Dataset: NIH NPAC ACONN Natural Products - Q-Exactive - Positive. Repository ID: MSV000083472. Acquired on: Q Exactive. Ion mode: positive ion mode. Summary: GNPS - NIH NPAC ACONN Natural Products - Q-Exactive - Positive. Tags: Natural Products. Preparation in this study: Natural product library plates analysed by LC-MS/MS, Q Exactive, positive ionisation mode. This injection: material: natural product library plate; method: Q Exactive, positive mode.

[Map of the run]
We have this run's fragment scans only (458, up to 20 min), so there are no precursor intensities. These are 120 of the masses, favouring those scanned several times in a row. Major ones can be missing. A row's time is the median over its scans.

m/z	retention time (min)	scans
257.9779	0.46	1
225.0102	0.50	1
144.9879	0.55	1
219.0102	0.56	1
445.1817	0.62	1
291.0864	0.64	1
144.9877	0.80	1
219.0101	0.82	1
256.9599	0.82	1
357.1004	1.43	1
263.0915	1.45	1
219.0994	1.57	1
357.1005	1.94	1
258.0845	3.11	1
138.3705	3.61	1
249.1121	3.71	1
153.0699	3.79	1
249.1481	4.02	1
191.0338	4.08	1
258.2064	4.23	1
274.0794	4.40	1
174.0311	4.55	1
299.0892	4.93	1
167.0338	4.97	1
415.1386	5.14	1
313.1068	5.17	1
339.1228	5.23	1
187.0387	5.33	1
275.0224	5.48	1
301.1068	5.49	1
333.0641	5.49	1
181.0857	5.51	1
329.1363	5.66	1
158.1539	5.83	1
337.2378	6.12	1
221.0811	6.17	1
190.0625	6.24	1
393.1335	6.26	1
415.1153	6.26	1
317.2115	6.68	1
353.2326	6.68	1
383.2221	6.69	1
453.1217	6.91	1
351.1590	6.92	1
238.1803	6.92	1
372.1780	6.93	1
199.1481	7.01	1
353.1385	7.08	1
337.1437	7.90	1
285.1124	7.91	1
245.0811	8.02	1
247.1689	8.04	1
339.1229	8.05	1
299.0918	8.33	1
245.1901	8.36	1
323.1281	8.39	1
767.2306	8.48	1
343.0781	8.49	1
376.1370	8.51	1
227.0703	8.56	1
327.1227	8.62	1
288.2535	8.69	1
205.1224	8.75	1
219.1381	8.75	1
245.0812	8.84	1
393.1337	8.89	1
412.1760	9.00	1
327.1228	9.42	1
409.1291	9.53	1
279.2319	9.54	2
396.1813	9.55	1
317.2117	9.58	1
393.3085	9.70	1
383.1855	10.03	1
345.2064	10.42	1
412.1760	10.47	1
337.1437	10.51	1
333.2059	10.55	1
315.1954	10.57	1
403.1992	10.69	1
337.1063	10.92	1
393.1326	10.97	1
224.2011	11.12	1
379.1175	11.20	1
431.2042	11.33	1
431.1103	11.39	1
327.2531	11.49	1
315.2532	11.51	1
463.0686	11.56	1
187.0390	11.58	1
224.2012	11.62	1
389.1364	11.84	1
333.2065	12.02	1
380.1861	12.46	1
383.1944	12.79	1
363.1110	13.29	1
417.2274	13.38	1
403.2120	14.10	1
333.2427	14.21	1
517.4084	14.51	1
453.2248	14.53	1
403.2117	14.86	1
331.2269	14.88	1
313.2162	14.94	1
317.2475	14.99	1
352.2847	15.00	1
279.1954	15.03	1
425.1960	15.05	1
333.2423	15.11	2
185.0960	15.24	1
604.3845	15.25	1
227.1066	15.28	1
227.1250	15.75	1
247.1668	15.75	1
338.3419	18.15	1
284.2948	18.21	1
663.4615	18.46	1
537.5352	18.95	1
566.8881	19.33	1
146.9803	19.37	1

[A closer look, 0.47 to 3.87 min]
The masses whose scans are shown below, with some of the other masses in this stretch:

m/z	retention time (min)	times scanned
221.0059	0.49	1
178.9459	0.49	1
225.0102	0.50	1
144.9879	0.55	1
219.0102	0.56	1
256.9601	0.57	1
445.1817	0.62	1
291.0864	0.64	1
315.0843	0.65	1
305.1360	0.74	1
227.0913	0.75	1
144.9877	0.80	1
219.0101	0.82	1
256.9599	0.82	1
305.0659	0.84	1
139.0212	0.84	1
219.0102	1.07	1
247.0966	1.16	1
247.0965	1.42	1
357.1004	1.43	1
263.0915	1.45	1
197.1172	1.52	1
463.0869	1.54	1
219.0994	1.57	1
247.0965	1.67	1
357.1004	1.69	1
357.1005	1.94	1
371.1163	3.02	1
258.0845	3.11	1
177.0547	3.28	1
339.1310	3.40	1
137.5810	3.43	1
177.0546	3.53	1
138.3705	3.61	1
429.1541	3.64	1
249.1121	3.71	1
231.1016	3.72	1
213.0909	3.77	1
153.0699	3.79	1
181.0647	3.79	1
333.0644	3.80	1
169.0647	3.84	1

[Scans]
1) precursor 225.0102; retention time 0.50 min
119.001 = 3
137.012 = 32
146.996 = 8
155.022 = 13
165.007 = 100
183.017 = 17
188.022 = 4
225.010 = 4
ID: Tentative composition C7H10KN2O2S+.
Assigned peaks:
- m/z 137.012 C4H6KN2O+ loss of C3H4OS
- m/z 146.996 C5H4KN2O+ loss of C2H6OS
- m/z 155.022 C4H8KN2O2+ loss of C3H2S
- m/z 165.007 C5H6KN2O2+ loss of C2H4S
- m/z 225.010 C7H10KN2O2S+ precursor

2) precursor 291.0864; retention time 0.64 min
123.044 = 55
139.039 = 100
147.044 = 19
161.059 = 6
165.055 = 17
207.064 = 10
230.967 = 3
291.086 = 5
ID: Neutral formula C15H14O6 ([M+H]+); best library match epicatechin, SMILES Oc1cc(O)c2c(c1)OC(c1ccc(O)c(O)c1)C(O)C2. Ambiguous: 3`,4,4`,5,7-Pentahydroxyflavan (Oc1cc(O)c2c(c1)OC(c1ccc(O)c(O)c1)CC2O) fits too. Belongs to Phenylpropanoids and polyketides / Flavonoids.
Assigned peaks:
- m/z 123.044 C7H7O2+
- m/z 139.039 C7H7O3+
- m/z 147.044 C9H7O2+
- m/z 161.059 C10H9O2+
- m/z 165.055 C9H9O3+
- m/z 207.064 C11H11O4+ loss of C4H4O2
- m/z 291.086 C15H15O6+ precursor

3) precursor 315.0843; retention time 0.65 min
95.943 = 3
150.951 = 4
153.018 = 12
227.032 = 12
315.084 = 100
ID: Tentative composition C15H16NaO6+.
Assigned peaks:
- m/z 153.018 C7H5O4+
- m/z 227.032 C11H8NaO4+ loss of C4H8O2
- m/z 315.084 C15H16NaO6+ precursor

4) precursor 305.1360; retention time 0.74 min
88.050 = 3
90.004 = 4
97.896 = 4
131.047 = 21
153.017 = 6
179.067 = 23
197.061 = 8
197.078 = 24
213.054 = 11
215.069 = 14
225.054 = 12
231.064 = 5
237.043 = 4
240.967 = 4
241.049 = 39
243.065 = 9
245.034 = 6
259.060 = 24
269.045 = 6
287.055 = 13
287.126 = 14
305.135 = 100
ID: Tentative composition C15H22NaO5+.

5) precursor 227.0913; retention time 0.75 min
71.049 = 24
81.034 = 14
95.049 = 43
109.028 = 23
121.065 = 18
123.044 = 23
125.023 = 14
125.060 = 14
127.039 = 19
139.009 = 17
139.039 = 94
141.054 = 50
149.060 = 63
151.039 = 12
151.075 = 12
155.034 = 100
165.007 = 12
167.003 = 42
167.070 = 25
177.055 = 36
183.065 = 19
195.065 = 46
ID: Likely formula C11H14O5 ([M+H]+, ion C11H15O5+).
Assigned peaks:
- m/z 71.049 C4H7O+
- m/z 81.034 C5H5O+
- m/z 95.049 C6H7O+
- m/z 109.028 C6H5O2+
- m/z 121.065 C8H9O+
- m/z 123.044 C7H7O2+
- m/z 125.023 C6H5O3+
- m/z 125.060 C7H9O2+
- m/z 127.039 C6H7O3+
- m/z 139.039 C7H7O3+ loss of C4H8O2
- m/z 141.054 C7H9O3+ loss of C4H6O2
- m/z 149.060 C9H9O2+ loss of C2H6O3
- m/z 151.039 C8H7O3+ loss of C3H8O2
- m/z 151.075 C9H11O2+ loss of C2H4O3
- m/z 155.034 C7H7O4+ loss of C4H8O
- m/z 167.070 C9H11O3+ loss of C2H4O2
- m/z 177.055 C10H9O3+
- m/z 183.065 C9H11O4+ loss of C2H4O
- m/z 195.065 C10H11O4+ loss of CH4O
Ranked candidates:
- Sarracenin, COC(=O)C1=COC2OC3CC1C2C(C)O3 as [M+H]+: 0.11
- COC(=O)C1=COC(O)C2C(C)OC(O)CC12 as [M+H-H2O]+: 0.08
- COC(=O)C1=COC2OC3OC(C)CC2C13 as [M+H]+: 0.07
- COC(=O)C1=COC(C)C2COC(=O)CC12 as [M+H]+: 0.05
- something else: 0.69

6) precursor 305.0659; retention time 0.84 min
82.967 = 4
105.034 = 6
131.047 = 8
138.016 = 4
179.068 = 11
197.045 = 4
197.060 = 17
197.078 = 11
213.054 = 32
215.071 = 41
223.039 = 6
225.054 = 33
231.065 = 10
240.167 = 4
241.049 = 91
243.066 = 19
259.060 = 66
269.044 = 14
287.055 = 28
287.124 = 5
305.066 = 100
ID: Composition C15H13O7+; not identified further.
Assigned peaks:
- m/z 105.034 C7H5O+
- m/z 197.060 C13H9O2+
- m/z 213.054 C13H9O3+ loss of C2H4O4
- m/z 215.071 C13H11O3+ loss of C2H2O4
- m/z 225.054 C14H9O3+ loss of CH4O4
- m/z 231.065 C13H11O4+ loss of C2H2O3
- m/z 241.049 C14H9O4+ loss of CH2O2 + H2O
- m/z 243.066 C14H11O4+ loss of CH2O3
- m/z 259.060 C14H11O5+ loss of CH2O2
- m/z 269.044 C15H9O5+ loss of 2 H2O
- m/z 287.055 C15H11O6+ loss of H2O
- m/z 305.066 C15H13O7+ precursor

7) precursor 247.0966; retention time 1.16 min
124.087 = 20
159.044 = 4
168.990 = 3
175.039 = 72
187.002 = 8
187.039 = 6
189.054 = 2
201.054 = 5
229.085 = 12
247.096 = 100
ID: Likely formula C14H14O4 ([M+H]+, ion C14H15O4+). Class: Coumarins and derivatives.
Assigned peaks:
- m/z 159.044 C10H7O2+ loss of C4H8O2
- m/z 175.039 C10H7O3+ loss of C4H8O
- m/z 187.039 C11H7O3+ loss of C3H8O
- m/z 201.054 C12H9O3+ loss of C2H6O
- m/z 229.085 C14H13O3+ loss of H2O
- m/z 247.096 C14H15O4+ precursor
Ranked candidates for C14H14O4 [M+H]+:
- CC1(C)Oc2ccc3ccc(=O)oc3c2CC1O: 0.19
- columbianetin, CC(C)(O)C1Cc2c(ccc3ccc(=O)oc23)O1: 0.14
- CC1(CO)CCc2c(ccc3ccc(=O)oc23)O1: 0.11
- CC(CO)C1Cc2c(ccc3ccc(=O)oc23)O1 (in silico): 0.08
- CC1(C)OC1Cc1c(O)ccc2ccc(=O)oc12: 0.03
- something else: 0.45

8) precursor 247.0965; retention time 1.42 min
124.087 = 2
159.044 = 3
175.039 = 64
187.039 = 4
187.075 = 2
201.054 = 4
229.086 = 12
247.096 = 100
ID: Likely formula C14H14O4 ([M+H]+, ion C14H15O4+). Class: Coumarins and derivatives.
Assigned peaks:
- m/z 159.044 C10H7O2+ loss of C4H8O2
- m/z 175.039 C10H7O3+ loss of C4H8O
- m/z 187.039 C11H7O3+ loss of C3H8O
- m/z 201.054 C12H9O3+ loss of C2H6O
- m/z 229.086 C14H13O3+ loss of H2O
- m/z 247.096 C14H15O4+ precursor
Ranked candidates for C14H14O4 [M+H]+:
- CC1(C)Oc2ccc3ccc(=O)oc3c2CC1O: 0.20
- columbianetin, CC(C)(O)C1Cc2c(ccc3ccc(=O)oc23)O1: 0.14
- CC1(CO)CCc2c(ccc3ccc(=O)oc23)O1: 0.11
- CC(CO)C1Cc2c(ccc3ccc(=O)oc23)O1 (in silico): 0.08
- CC1(C)OC1Cc1c(O)ccc2ccc(=O)oc12: 0.03
- something else: 0.44

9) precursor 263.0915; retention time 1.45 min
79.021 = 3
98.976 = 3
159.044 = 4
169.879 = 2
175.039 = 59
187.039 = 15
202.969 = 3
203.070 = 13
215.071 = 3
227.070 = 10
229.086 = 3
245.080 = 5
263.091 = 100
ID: Likely formula C14H14O5 ([M+H]+, ion C14H15O5+). Class: Coumarins and derivatives.
Assigned peaks:
- m/z 159.044 C10H7O2+
- m/z 175.039 C10H7O3+ loss of C4H8O2
- m/z 187.039 C11H7O3+ loss of C3H8O2
- m/z 203.070 C12H11O3+ loss of C2H4O2
- m/z 215.071 C13H11O3+ loss of CH4O2
- m/z 227.070 C14H11O3+ loss of 2 H2O
- m/z 245.080 C14H13O4+ loss of H2O
- m/z 263.091 C14H15O5+ precursor
Ranked candidates for C14H14O5 [M+H]+:
- Angelidiol, CC(O)(CO)C1Cc2c(ccc3ccc(=O)oc23)O1: 0.20
- Khellactone, CC1(C)Oc2ccc3ccc(=O)oc3c2C(O)C1O: 0.11
- CC1(C)Oc2c(ccc3ccc(=O)oc23)C(O)C1O: 0.09
- CC1(CO)Oc2ccc3ccc(=O)oc3c2CC1O (in silico): 0.04
- something else: 0.56

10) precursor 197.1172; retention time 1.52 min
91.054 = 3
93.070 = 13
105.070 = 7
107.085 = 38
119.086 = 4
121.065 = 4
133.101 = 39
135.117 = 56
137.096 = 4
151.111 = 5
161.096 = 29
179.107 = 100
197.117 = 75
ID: [M+H]+ of Loliolide (C11H16O3); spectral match. CC1(C)CC(O)CC2(C)OC(=O)C=C12. Class: Organoheterocyclic compounds > Benzofurans.
Assigned peaks:
- m/z 91.054 C7H7+
- m/z 93.070 C7H9+
- m/z 105.070 C8H9+ loss of C3H8O3
- m/z 107.085 C8H11+ loss of C3H6O3
- m/z 119.086 C9H11+ loss of C2H6O3
- m/z 121.065 C8H9O+ loss of C3H8O2
- m/z 133.101 C10H13+ loss of CH2O2 + H2O
- m/z 135.117 C10H15+ loss of CH2O3
- m/z 137.096 C9H13O+ loss of C2H4O2
- m/z 151.111 C10H15O+ loss of CH2O2
- m/z 161.096 C11H13O+ loss of 2 H2O
- m/z 179.107 C11H15O2+ loss of H2O
- m/z 197.117 C11H17O3+ precursor

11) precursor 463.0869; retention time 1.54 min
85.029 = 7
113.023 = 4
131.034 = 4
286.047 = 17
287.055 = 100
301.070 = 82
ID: Likely formula C21H18O12 ([M+H]+, ion C21H19O12+). Class: Flavonoids.
Assigned peaks:
- m/z 85.029 C4H5O2+
- m/z 113.023 C5H5O3+
- m/z 131.034 C5H7O4+
- m/z 286.047 C15H10O6+•
- m/z 287.055 C15H11O6+
- m/z 301.070 C16H13O6+
Ranked candidates:
- Scutellarein-7-glucuronide, O=C(O)C1OC(Oc2cc3oc(-c4ccc(O)cc4)cc(=O)c3c(O)c2O)C(O)C(O)C1O as [M+H]+: 0.28
- Luteolin 7-glucuronide, O=C(O)C1OC(Oc2cc(O)c3c(=O)cc(-c4ccc(O)c(O)c4)oc3c2)C(O)C(O)C1O as [M+H]+: 0.13
- O=C(O)C1OC(Oc2cc3c(O)cc(O)cc3[o+]c2-c2ccc(O)c(O)c2)C(O)C(O)C1O as [M]+: 0.05
- Isoscutellarein 8-o-glucuronide, O=C(O)C1OC(Oc2c(O)cc(O)c3c(=O)cc(-c4ccc(O)cc4)oc23)C(O)C(O)C1O as [M+H]+: 0.04
- O=C(O)C1OC(Oc2cc(O)c3cc(O)c(-c4ccc(O)c(O)c4)[o+]c3c2)C(O)C(O)C1O as [M]+: 0.03
- something else: 0.47

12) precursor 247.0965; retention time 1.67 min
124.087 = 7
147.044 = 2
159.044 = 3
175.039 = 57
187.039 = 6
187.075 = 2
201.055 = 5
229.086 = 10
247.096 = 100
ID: Likely formula C14H14O4 ([M+H]+, ion C14H15O4+). Class: Coumarins and derivatives.
Assigned peaks:
- m/z 159.044 C10H7O2+ loss of C4H8O2
- m/z 175.039 C10H7O3+ loss of C4H8O
- m/z 187.039 C11H7O3+ loss of C3H8O
- m/z 201.055 C12H9O3+ loss of C2H6O
- m/z 229.086 C14H13O3+ loss of H2O
- m/z 247.096 C14H15O4+ precursor
Ranked candidates for C14H14O4 [M+H]+:
- CC1(C)Oc2ccc3ccc(=O)oc3c2CC1O: 0.20
- columbianetin, CC(C)(O)C1Cc2c(ccc3ccc(=O)oc23)O1: 0.14
- CC1(CO)CCc2c(ccc3ccc(=O)oc23)O1: 0.11
- CC(CO)C1Cc2c(ccc3ccc(=O)oc23)O1 (in silico): 0.08
- CC1(C)OC1Cc1c(O)ccc2ccc(=O)oc12: 0.03
- something else: 0.44

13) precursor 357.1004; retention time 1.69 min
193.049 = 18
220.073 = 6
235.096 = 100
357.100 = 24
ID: Likely COc1cc(O)c(CCSCC(O)C(=O)O)c2c1C(=O)CC(C)O2 (C16H20O7S, [M+H]+). Class: Benzopyrans.
Assigned peaks:
- m/z 193.049 C10H9O4+
- m/z 235.096 C13H15O4+ (piece *CCc1c(O)cc(OC)c2c1OC(C)CC2=O)
- m/z 357.100 C16H21O7S+ precursor
Ranked candidates for C16H20O7S [M+H]+:
- COc1cc(O)c(CCSCC(O)C(=O)O)c2c1C(=O)CC(C)O2: 0.71
- something else: 0.29

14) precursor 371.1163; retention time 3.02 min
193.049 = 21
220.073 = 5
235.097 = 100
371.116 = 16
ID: Tentative composition C17H23O7S+.
Assigned peaks:
- m/z 193.049 C10H9O4+
- m/z 235.097 C13H15O4+
- m/z 371.116 C17H23O7S+ precursor

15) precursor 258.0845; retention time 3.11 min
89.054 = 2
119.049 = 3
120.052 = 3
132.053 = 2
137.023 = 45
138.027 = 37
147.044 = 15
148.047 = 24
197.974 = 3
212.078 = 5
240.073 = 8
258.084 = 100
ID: Precursor loses H2O to 240.073, CH2O2 to 212.078.

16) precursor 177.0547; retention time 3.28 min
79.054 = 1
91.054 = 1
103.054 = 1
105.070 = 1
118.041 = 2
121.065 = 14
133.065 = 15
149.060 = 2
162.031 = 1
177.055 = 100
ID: [M+H]+ of herniarin (C10H8O3); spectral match. COc1ccc2ccc(=O)oc2c1. Belongs to Phenylpropanoids and polyketides / Coumarins and derivatives.
Assigned peaks:
- m/z 79.054 C6H7+ loss of C4H2O3
- m/z 91.054 C7H7+ loss of C3H2O3
- m/z 103.054 C8H7+ loss of C2H2O3
- m/z 105.070 C8H9+ loss of C2O3
- m/z 118.041 C8H6O+•
- m/z 121.065 C8H9O+ loss of C2O2
- m/z 133.065 C9H9O+ loss of CO2
- m/z 149.060 C9H9O2+ loss of CO
- m/z 177.055 C10H9O3+ precursor

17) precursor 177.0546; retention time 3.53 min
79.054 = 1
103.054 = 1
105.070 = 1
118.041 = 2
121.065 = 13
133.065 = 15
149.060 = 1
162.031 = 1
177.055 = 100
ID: [M+H]+, C10H8O3, COc1ccc2ccc(=O)oc2c1, herniarin [level 2]. (Coumarins and derivatives).
Assigned peaks:
- m/z 79.054 C6H7+ loss of C4H2O3
- m/z 103.054 C8H7+ loss of C2H2O3
- m/z 105.070 C8H9+ loss of C2O3
- m/z 118.041 C8H6O+•
- m/z 121.065 C8H9O+ loss of C2O2
- m/z 133.065 C9H9O+ loss of CO2
- m/z 149.060 C9H9O2+ loss of CO
- m/z 177.055 C10H9O3+ precursor

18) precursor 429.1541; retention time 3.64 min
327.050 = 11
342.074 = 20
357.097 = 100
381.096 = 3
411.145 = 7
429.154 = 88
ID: Composition C23H25O8+; not identified further.
Assigned peaks:
- m/z 327.050 C17H11O7+
- m/z 342.074 C18H14O7+•
- m/z 357.097 C19H17O7+ loss of C4H8O
- m/z 411.145 C23H23O7+ loss of H2O
- m/z 429.154 C23H25O8+ precursor

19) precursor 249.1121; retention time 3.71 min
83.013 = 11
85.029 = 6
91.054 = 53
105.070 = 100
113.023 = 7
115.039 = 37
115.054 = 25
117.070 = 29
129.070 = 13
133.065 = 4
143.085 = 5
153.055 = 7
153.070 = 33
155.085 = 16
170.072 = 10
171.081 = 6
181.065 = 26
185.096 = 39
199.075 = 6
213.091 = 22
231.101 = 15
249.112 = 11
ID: Neutral formula C14H16O4 ([M+H]+); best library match 3-hydroxy-4-methoxy-2-(2-phenylethyl)-2,3-dihydropyran-6-one, SMILES c1ccccc1CCC1OC(=O)C=C(OC)C1O. Class: Phenylpropanoids and polyketides > Kavalactones.
Assigned peaks:
- m/z 83.013 C4H3O2+
- m/z 85.029 C4H5O2+
- m/z 91.054 C7H7+ benzyl/tropylium
- m/z 105.070 C8H9+ (piece *CCc1ccccc1)
- m/z 113.023 C5H5O3+
- m/z 115.039 C5H7O3+
- m/z 115.054 C9H7+
- m/z 117.070 C9H9+
- m/z 129.070 C10H9+
- m/z 133.065 C9H9O+
- m/z 143.085 C11H11+
- m/z 153.055 C8H9O3+ loss of C6H8O
- m/z 153.070 C12H9+
- m/z 155.085 C12H11+ loss of C2H6O4
- m/z 170.072 C12H10O+•
- m/z 171.081 C12H11O+ loss of C2H6O3
- m/z 181.065 C13H9O+
- m/z 185.096 C13H13O+ loss of CH2O2 + H2O
- m/z 199.075 C13H11O2+
- m/z 213.091 C14H13O2+ loss of 2 H2O
- m/z 231.101 C14H15O3+ loss of H2O
- m/z 249.112 C14H17O4+ precursor

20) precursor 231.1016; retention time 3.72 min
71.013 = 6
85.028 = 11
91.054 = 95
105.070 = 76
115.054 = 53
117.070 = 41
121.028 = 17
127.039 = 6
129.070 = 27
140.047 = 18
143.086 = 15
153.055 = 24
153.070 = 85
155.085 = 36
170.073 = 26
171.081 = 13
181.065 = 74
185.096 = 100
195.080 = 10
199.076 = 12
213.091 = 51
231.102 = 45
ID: Elutes with scan 19, and the two masses fit one molecule, C14H16O4, as [M+H]+ there and [M+H-H2O]+ here. That would make the ion C14H15O3+.
Assigned peaks:
- m/z 71.013 C3H3O2+
- m/z 85.028 C4H5O2+
- m/z 91.054 C7H7+
- m/z 105.070 C8H9+
- m/z 115.054 C9H7+
- m/z 117.070 C9H9+
- m/z 121.028 C7H5O2+
- m/z 127.039 C6H7O3+
- m/z 129.070 C10H9+
- m/z 140.047 C7H8O3+•
- m/z 143.086 C11H11+ loss of C3H4O3
- m/z 153.055 C8H9O3+ loss of C6H6
- m/z 153.070 C12H9+ loss of C2H6O3
- m/z 155.085 C12H11+ loss of C2H4O3
- m/z 170.073 C12H10O+•
- m/z 171.081 C12H11O+ loss of C2H4O2
- m/z 181.065 C13H9O+
- m/z 185.096 C13H13O+ loss of CH2O2
- m/z 195.080 C14H11O+ loss of 2 H2O
- m/z 199.076 C13H11O2+ loss of CH4O
- m/z 213.091 C14H13O2+ loss of H2O
- m/z 231.102 C14H15O3+ precursor
Ranked candidates:
- COC1=CC(=O)OC(CCc2ccccc2)C1O as [M+H-H2O]+: 0.18
- COc1cc(CCc2ccccc2)oc(=O)c1 as [M+H]+: 0.16
- something else: 0.66

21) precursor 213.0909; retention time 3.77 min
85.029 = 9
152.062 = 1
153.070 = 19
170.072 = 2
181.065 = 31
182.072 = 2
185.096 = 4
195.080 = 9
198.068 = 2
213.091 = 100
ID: Appears at about the same time as scan 19, and the two masses fit one molecule, C14H16O4, as [M+H]+ there and [M+H-2H2O]+ here. The ion is then C14H13O2+.
Assigned peaks:
- m/z 85.029 C4H5O2+
- m/z 153.070 C12H9+ loss of C2H4O2
- m/z 181.065 C13H9O+ loss of CH4O
- m/z 185.096 C13H13O+ loss of CO
- m/z 195.080 C14H11O+ loss of H2O
- m/z 213.091 C14H13O2+ precursor

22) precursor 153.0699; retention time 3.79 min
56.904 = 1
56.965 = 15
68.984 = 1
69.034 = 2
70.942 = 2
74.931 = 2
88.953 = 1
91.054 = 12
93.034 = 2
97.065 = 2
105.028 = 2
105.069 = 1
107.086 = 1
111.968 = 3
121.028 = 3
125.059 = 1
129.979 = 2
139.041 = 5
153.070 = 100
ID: Composition C12H9+; not identified further. Possibly formed in the source.

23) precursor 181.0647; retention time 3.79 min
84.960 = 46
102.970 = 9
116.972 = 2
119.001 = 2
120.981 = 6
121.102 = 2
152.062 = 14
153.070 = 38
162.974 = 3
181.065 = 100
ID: Likely formula C13H8O ([M+H]+, ion C13H9O+).

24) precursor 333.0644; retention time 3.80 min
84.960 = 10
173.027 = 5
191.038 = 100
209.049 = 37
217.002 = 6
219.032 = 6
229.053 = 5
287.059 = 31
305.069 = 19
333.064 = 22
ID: Precursor loses CO to 305.069, CH2O2 to 287.059.

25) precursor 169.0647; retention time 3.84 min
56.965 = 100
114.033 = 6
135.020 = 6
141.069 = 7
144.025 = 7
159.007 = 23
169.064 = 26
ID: Tentative composition C12H9O+. Some main peaks are unassigned, so the spectrum may be mixed.

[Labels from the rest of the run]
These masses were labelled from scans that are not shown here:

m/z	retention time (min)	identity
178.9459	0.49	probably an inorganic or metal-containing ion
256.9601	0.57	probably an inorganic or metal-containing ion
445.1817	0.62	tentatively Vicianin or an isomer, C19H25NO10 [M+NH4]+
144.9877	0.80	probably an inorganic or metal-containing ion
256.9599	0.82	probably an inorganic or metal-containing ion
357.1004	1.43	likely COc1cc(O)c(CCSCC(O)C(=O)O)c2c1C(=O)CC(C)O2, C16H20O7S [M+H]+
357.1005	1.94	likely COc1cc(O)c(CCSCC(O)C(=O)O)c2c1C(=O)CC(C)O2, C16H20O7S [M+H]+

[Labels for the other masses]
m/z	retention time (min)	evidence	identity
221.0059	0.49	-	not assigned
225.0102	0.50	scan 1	tentatively C7H10KN2O2S+
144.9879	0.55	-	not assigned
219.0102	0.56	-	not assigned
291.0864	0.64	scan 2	putatively epicatechin or an isomer, C15H14O6 [M+H]+
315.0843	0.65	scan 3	tentatively C15H16NaO6+
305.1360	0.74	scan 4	tentatively C15H22NaO5+
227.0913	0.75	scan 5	probably C11H14O5 [M+H]+
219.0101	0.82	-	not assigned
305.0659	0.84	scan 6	C15H13O7+
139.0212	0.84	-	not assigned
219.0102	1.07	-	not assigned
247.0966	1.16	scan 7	probably C14H14O4 [M+H]+
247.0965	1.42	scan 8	probably C14H14O4 [M+H]+
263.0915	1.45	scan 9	probably C14H14O5 [M+H]+
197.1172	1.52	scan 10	putatively Loliolide, C11H16O3 [M+H]+
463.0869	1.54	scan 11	probably C21H18O12 [M+H]+
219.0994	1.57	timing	probably [M+Na]+ of the molecule that gives 197.1172 (putatively Loliolide)
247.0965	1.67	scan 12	probably C14H14O4 [M+H]+
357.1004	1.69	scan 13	likely COc1cc(O)c(CCSCC(O)C(=O)O)c2c1C(=O)CC(C)O2, C16H20O7S [M+H]+
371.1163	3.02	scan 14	tentatively C17H23O7S+
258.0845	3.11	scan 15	not assigned
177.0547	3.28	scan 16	putatively herniarin, C10H8O3 [M+H]+
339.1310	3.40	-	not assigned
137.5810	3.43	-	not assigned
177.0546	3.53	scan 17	putatively herniarin, C10H8O3 [M+H]+
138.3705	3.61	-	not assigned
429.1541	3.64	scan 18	C23H25O8+
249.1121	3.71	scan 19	putatively 3-hydroxy-4-methoxy-2-(2-phenylethyl)-2,3-dihydropyran-6-one, C14H16O4 [M+H]+
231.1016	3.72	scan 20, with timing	probably [M+H-H2O]+ of the molecule that gives 249.1121 (C14H16O4)
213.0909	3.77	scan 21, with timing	probably [M+H-2H2O]+ of the molecule that gives 249.1121 (C14H16O4)
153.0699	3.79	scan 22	probably C12H9+
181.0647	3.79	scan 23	probably C13H8O [M+H]+
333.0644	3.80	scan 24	not assigned
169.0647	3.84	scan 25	tentatively C12H9O+ (the spectrum may be mixed)

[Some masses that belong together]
- At 1.52 min, 2 masses probably come from one molecule, putatively Loliolide (C11H16O3): 197.1172 [M+H]+ and 219.0994 [M+Na]+.
- At 3.71 min, 3 masses probably come from one molecule, putatively 3-hydroxy-4-methoxy-2-(2-phenylethyl)-2,3-dihydropyran-6-one (C14H16O4): 249.1121 [M+H]+, 231.1016 [M+H-H2O]+ and 213.0909 [M+H-2H2O]+.